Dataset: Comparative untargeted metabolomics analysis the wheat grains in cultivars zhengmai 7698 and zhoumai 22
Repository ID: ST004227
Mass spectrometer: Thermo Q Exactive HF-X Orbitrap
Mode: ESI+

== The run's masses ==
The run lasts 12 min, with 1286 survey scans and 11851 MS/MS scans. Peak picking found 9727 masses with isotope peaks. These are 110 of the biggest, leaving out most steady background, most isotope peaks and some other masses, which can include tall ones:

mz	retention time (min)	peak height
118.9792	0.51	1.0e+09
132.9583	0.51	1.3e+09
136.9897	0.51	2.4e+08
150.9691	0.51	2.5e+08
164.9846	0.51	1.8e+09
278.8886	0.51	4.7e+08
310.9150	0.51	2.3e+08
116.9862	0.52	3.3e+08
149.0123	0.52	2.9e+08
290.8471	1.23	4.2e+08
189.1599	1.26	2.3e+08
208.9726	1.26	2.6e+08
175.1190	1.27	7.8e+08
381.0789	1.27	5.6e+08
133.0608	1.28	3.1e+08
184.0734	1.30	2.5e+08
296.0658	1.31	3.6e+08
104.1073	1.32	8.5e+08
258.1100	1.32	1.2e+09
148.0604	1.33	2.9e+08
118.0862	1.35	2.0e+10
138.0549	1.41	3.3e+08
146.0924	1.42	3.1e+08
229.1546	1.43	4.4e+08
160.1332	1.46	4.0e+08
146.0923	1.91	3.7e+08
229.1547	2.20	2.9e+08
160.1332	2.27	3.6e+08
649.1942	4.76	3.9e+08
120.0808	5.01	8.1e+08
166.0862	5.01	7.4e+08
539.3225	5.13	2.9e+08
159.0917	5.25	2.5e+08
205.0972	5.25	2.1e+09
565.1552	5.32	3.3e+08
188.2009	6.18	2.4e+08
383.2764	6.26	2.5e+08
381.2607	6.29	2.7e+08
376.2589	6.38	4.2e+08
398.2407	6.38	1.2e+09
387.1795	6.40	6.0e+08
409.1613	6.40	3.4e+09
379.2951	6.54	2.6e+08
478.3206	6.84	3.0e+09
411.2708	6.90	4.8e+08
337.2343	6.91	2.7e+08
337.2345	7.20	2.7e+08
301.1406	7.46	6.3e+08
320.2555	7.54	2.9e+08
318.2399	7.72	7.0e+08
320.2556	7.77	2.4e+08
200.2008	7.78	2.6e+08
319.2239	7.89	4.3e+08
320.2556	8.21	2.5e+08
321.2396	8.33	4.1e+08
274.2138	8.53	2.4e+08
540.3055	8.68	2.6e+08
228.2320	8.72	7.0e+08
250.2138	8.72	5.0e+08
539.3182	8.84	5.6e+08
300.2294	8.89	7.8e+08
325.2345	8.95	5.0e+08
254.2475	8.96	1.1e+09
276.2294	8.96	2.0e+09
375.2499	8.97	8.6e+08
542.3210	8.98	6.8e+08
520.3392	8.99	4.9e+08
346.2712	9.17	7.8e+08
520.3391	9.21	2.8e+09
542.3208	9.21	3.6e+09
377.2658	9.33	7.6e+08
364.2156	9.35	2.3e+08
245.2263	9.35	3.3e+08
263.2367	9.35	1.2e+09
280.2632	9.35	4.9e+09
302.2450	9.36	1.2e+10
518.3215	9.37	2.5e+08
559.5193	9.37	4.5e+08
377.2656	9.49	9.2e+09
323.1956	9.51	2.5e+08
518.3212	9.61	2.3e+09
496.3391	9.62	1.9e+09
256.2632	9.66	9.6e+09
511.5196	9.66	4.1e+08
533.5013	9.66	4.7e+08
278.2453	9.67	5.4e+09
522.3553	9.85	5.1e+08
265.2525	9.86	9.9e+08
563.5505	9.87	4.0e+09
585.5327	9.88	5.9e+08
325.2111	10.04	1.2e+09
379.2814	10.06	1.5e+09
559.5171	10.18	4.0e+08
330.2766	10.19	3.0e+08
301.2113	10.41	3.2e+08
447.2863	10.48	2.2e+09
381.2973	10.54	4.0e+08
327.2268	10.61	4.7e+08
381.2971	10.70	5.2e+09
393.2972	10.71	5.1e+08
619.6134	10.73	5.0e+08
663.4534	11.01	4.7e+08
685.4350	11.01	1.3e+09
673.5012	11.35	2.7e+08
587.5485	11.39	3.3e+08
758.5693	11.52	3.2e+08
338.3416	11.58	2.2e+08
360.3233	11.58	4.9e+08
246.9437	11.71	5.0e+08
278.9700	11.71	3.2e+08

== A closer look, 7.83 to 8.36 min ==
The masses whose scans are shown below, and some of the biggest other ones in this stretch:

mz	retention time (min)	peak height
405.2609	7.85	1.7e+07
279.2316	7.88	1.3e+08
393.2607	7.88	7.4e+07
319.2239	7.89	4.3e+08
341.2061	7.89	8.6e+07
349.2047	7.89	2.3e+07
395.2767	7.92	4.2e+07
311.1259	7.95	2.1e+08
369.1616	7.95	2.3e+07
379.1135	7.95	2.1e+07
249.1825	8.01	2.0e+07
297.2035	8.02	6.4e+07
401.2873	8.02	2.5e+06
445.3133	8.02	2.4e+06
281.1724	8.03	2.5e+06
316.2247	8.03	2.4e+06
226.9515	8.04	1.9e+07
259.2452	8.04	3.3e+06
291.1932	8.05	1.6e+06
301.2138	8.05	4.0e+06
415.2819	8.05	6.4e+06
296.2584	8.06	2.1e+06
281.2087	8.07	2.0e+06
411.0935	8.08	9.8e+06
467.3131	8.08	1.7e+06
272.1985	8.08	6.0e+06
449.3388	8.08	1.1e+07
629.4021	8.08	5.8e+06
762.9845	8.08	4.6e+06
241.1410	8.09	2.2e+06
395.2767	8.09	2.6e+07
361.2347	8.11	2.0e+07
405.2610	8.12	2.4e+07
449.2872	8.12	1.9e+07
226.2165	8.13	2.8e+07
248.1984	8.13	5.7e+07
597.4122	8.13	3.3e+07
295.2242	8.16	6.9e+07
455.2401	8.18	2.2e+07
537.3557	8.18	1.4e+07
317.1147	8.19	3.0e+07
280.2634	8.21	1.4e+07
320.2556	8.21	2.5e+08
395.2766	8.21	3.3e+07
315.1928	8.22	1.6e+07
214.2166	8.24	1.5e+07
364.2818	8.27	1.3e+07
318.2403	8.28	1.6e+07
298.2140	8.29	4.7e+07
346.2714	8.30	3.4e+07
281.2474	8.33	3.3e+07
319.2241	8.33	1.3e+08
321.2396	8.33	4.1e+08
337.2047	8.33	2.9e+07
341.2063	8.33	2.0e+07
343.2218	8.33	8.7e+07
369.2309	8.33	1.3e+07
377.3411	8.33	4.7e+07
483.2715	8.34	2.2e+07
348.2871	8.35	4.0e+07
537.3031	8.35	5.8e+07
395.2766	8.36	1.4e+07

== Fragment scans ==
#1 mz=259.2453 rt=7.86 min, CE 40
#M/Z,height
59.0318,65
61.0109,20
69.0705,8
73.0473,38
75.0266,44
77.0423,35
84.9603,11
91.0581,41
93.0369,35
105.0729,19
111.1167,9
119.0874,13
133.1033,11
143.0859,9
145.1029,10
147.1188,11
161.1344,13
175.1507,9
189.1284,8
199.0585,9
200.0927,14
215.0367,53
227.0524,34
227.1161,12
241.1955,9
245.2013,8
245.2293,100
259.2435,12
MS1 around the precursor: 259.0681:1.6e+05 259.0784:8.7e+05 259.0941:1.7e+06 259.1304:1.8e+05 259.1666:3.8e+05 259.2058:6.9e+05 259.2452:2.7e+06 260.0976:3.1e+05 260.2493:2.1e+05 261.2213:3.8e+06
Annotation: Unassigned. The spectrum may be mixed.

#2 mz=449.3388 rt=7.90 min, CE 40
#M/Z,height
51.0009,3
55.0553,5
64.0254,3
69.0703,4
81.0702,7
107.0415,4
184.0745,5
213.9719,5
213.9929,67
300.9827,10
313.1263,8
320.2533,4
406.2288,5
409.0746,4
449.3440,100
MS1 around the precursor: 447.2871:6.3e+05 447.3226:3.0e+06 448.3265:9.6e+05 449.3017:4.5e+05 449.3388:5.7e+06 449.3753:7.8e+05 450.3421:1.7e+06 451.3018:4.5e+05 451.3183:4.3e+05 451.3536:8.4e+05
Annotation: Fragments with one fitting formula: 81.0702 C6H9+, 69.0703 C5H9+.

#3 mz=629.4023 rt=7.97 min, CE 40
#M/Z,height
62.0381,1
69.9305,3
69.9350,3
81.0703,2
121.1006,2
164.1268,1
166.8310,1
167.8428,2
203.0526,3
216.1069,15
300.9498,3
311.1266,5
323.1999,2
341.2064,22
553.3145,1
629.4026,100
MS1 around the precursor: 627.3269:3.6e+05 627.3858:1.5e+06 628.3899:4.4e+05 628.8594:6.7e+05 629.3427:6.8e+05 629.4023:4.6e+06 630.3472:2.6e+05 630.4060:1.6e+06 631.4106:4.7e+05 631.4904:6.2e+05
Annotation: Ion formula probably C35H58NaO8+.

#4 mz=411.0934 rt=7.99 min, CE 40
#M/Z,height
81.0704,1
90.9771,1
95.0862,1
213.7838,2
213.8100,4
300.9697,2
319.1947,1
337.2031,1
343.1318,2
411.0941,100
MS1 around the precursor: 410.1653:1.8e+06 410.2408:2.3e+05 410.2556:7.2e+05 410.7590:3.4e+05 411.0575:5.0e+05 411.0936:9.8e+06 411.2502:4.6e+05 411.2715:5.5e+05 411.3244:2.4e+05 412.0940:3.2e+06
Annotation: Fragments with one fitting formula: 95.0862 C7H11+, 81.0704 C6H9+.

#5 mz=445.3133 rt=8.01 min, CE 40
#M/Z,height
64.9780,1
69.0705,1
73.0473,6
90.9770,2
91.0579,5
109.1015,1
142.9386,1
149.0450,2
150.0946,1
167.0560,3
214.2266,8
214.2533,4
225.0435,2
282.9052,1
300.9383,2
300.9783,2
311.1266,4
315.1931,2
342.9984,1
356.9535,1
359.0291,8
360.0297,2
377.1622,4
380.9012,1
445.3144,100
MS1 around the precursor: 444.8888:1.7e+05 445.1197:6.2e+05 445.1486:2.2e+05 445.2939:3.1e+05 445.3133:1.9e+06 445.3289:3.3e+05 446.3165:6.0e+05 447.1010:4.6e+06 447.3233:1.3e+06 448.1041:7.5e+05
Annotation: Reads as siloxane background ion. Confidence 0.95.

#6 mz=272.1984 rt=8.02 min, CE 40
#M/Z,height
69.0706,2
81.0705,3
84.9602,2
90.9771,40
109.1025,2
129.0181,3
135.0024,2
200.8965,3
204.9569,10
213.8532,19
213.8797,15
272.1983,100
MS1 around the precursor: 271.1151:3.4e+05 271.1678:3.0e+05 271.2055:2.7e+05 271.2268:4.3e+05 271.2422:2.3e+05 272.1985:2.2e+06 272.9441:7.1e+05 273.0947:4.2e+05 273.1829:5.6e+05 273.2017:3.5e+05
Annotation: Fragments with one fitting formula: 81.0705 C6H9+, 69.0706 C5H9+.

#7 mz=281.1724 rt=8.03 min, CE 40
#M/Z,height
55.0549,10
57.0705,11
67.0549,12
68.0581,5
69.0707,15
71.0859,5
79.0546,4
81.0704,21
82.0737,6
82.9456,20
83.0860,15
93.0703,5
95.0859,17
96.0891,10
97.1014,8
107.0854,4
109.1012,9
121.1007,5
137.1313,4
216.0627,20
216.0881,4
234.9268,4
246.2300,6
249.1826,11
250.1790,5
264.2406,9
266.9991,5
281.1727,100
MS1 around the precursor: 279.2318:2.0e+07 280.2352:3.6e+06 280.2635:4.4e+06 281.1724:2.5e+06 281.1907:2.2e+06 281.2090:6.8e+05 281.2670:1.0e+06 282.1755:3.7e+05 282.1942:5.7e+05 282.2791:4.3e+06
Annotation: Ion formula probably C14H26NaO4+. A better scan would help confirm this. Confidence 0.87. The spectrum may be mixed.
Assigned peaks:
- 281.1727: precursor
- 121.1007: C9H13+
- 109.1012: C8H13+
- 107.0854: C8H11+
- 97.1014: C7H13+
- 95.0859: C7H11+
- 93.0703: C7H9+
- 83.0860: C6H11+
- 81.0704: C6H9+
- 79.0546: C6H7+
- 71.0859: C5H11+
- 69.0707: C5H9+
- 67.0549: C5H7+
- 57.0705: C4H9+
- 55.0549: C4H7+
Possible structures for C14H26O4 [M+Na]+ (probability):
- Tetradecanedioic acid, O=C(O)CCCCCCCCCCCCC(=O)O 12%
- not listed 88%

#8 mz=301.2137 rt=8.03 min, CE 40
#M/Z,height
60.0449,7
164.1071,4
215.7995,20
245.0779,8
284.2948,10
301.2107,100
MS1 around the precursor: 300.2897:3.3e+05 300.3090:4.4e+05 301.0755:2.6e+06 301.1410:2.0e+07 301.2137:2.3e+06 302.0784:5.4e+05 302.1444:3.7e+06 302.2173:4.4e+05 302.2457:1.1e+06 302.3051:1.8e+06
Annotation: The ion is C18H30NaO2+. This ion alone may not settle the call. The spectrum may be mixed.

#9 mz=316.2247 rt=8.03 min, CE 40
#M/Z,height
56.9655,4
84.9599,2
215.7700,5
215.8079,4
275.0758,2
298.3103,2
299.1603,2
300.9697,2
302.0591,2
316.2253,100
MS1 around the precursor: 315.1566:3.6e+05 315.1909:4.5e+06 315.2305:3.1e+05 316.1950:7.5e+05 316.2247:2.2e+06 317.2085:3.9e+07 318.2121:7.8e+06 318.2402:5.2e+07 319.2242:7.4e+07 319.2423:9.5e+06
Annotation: The ion is C18H31NNaO2+. This ion alone may not settle the call.

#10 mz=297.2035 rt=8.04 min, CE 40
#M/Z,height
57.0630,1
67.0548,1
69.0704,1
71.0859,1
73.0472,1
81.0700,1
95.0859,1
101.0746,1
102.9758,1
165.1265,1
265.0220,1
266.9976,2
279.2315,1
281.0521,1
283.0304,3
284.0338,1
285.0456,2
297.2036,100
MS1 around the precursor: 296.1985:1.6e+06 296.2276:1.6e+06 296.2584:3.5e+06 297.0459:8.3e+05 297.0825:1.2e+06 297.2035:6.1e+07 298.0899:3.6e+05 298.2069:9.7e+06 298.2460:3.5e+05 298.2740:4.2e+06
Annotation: C15H30NaO4+; most likely C15H30O4 as [M+Na]+. No structure assigned.

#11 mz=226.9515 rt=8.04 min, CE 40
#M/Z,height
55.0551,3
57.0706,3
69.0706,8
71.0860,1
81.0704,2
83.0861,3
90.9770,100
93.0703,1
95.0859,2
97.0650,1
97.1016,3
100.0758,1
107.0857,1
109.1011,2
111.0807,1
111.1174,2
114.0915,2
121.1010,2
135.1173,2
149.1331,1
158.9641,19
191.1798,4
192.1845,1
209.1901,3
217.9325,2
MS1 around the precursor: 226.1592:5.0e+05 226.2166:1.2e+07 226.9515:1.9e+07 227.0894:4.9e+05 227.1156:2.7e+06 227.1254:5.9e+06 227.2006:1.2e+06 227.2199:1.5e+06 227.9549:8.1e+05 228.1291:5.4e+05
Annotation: Reads as salt cluster ion. Confidence 0.97. The spectrum may be mixed.

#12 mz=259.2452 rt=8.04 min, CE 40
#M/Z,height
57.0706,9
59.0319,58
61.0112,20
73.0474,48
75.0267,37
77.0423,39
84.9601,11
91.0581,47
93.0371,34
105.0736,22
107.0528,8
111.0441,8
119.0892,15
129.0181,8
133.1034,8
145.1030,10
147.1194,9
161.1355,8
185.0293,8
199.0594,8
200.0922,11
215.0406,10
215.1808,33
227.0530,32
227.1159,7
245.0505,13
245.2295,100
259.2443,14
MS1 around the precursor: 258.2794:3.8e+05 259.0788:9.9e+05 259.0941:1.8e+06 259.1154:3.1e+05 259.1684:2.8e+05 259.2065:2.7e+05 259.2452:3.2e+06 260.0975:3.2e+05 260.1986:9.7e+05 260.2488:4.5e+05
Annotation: Fragments with one fitting formula: 57.0706 C4H9+. The spectrum may be mixed.

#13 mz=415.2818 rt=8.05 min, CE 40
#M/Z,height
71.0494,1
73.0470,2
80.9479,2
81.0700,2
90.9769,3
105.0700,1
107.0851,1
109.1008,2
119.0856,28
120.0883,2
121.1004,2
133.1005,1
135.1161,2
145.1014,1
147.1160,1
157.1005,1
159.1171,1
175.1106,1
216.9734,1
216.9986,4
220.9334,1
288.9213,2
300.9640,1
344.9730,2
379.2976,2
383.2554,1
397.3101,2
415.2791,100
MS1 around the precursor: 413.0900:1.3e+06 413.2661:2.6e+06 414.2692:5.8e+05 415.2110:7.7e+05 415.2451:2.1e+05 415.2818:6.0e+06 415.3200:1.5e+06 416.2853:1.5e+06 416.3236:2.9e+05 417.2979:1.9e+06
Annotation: Fragments with one fitting formula: 159.1171 C12H15+, 119.0856 C9H11+, 81.0700 C6H9+.

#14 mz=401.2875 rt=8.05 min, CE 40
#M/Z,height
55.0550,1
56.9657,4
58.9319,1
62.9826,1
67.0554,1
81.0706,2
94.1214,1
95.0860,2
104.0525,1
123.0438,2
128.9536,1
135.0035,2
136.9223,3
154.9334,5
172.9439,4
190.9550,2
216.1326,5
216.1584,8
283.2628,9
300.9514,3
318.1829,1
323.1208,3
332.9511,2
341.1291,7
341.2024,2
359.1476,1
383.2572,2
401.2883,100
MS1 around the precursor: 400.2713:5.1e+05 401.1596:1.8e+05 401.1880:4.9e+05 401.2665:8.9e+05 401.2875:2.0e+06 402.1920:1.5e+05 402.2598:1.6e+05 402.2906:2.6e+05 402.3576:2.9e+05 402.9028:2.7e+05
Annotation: Fragments with one fitting formula: 95.0860 C7H11+, 81.0706 C6H9+, 55.0550 C4H7+.

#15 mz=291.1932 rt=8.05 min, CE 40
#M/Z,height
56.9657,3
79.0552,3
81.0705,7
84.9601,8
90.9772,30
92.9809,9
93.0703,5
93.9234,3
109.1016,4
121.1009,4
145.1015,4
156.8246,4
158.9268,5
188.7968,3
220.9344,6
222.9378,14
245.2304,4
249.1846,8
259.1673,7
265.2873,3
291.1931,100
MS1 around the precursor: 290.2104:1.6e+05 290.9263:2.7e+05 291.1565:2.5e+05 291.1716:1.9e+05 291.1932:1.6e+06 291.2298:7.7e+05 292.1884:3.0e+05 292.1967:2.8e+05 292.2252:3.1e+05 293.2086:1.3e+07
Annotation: The ion is C16H28NaO3+. This ion alone may not settle the call.

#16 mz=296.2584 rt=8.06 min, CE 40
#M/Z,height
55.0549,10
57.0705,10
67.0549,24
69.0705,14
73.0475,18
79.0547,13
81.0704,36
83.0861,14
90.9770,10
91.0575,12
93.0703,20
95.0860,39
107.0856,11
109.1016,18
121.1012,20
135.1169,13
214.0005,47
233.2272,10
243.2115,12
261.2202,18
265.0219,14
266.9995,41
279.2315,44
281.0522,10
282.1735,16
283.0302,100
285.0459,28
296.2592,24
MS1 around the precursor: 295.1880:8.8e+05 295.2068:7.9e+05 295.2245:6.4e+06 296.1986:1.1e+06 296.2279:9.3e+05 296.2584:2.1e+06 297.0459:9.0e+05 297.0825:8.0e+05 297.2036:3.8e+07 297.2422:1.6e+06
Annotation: Ion formula probably C18H34NO2+. The spectrum may be mixed.

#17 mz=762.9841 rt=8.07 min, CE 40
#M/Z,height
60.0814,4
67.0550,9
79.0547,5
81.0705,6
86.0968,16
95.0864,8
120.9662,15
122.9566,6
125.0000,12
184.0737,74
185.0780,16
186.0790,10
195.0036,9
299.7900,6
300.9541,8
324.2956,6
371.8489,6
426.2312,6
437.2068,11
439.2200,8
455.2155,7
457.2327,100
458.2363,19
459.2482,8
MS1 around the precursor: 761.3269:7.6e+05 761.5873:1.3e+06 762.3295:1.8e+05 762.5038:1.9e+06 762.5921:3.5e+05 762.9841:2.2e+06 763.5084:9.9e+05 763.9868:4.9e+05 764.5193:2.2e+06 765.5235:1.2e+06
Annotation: Fragments with one fitting formula: 95.0864 C7H11+, 86.0968 C5H12N+, 81.0705 C6H9+, 67.0550 C5H7+. The spectrum may be mixed.

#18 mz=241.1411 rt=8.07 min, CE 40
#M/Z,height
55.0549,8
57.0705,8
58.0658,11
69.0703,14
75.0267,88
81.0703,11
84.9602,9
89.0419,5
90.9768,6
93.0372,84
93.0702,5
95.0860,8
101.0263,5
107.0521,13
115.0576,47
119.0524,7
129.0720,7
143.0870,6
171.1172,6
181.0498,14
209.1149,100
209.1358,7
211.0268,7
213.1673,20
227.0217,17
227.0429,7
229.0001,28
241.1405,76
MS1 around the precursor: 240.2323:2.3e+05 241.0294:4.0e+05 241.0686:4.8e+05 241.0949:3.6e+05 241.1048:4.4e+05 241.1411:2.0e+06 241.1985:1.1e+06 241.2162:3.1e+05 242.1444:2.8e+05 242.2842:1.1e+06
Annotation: Losses from the precursor: CH4O to 209.1149. Fragments with one fitting formula: 69.0703 C5H9+, 58.0658 C3H8N+, 57.0705 C4H9+, 55.0549 C4H7+. The spectrum may be mixed.

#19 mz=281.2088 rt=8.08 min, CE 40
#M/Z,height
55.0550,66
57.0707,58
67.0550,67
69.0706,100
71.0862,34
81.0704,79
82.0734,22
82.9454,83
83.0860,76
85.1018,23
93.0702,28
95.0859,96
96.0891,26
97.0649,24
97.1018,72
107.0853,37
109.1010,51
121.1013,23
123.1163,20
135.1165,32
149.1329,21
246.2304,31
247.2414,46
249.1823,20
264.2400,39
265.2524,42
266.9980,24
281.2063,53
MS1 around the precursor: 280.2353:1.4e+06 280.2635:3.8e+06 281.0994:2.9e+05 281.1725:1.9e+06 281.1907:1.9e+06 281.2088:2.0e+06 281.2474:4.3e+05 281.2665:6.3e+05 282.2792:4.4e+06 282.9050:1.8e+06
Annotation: Fragments with one fitting formula: 97.1018 C7H13+, 85.1018 C6H13+, 83.0860 C6H11+, 81.0704 C6H9+, 71.0862 C5H11+, 69.0706 C5H9+, 67.0550 C5H7+, 55.0550 C4H7+. The spectrum may be mixed.

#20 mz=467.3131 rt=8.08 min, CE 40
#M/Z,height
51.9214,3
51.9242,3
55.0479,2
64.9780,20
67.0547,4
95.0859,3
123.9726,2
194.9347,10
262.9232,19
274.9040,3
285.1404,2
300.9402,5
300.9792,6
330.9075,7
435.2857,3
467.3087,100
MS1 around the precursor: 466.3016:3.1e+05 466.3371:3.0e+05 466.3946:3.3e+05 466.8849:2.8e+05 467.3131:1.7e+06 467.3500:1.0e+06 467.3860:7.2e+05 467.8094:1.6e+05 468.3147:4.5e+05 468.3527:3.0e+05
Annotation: Fragments with one fitting formula: 95.0859 C7H11+, 67.0547 C5H7+. The spectrum may be mixed.

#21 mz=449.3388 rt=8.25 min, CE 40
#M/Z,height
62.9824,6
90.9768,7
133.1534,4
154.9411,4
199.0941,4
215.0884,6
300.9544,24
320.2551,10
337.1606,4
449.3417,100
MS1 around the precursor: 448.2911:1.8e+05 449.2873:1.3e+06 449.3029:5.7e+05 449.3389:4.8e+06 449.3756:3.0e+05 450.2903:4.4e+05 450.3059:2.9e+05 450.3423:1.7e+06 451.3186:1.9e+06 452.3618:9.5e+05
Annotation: The ion is C29H46NaO2+. This ion alone may not settle the call.

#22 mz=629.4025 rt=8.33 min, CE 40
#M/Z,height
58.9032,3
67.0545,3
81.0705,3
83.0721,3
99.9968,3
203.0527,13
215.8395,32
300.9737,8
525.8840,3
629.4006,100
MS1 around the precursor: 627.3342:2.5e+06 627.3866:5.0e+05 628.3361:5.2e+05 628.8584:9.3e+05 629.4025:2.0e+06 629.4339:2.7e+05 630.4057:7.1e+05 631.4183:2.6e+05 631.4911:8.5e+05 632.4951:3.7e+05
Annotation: Ion formula probably C35H58NaO8+.

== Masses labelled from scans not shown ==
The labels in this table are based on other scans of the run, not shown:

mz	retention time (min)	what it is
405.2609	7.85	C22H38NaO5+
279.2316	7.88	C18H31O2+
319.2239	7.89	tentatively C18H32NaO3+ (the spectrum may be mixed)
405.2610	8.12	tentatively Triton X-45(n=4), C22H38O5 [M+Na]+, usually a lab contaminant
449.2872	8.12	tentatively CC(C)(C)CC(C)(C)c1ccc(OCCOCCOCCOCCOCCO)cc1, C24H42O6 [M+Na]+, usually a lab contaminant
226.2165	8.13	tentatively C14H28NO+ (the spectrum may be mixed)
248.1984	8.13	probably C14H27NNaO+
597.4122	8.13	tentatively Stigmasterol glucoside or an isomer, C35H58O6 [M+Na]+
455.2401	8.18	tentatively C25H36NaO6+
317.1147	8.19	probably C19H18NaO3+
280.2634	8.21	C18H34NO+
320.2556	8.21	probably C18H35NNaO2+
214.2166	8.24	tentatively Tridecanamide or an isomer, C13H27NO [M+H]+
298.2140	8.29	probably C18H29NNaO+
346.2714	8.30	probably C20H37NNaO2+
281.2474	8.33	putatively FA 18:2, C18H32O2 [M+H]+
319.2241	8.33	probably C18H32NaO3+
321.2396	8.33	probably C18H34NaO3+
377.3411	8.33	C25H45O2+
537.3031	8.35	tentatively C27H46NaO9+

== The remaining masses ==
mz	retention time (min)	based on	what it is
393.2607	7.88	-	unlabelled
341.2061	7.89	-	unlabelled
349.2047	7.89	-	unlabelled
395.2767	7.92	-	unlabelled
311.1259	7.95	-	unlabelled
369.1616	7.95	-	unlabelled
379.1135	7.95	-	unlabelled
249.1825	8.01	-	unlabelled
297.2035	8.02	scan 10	probably C15H30O4 [M+Na]+
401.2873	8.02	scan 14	unlabelled
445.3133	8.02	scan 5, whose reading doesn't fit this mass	unlabelled
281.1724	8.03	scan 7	tentatively C14H26NaO4+ (the spectrum may be mixed)
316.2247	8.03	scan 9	probably C18H31NNaO2+
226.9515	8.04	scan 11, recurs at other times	probably a salt cluster ion (perhaps background, or a peak's tail)
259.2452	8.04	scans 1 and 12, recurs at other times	unlabelled (perhaps background, or a peak's tail)
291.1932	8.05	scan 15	probably C16H28NaO3+
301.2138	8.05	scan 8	probably C18H30NaO2+ (the spectrum may be mixed)
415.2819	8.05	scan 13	unlabelled
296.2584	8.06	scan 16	tentatively C18H34NO2+ (the spectrum may be mixed)
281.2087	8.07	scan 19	unlabelled
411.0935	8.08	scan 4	unlabelled
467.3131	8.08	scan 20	unlabelled
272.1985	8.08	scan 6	unlabelled
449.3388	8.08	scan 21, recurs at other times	probably C29H46NaO2+ (perhaps background, or a peak's tail)
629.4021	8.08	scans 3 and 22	tentatively C35H58NaO8+
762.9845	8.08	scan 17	unlabelled
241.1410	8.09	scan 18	unlabelled
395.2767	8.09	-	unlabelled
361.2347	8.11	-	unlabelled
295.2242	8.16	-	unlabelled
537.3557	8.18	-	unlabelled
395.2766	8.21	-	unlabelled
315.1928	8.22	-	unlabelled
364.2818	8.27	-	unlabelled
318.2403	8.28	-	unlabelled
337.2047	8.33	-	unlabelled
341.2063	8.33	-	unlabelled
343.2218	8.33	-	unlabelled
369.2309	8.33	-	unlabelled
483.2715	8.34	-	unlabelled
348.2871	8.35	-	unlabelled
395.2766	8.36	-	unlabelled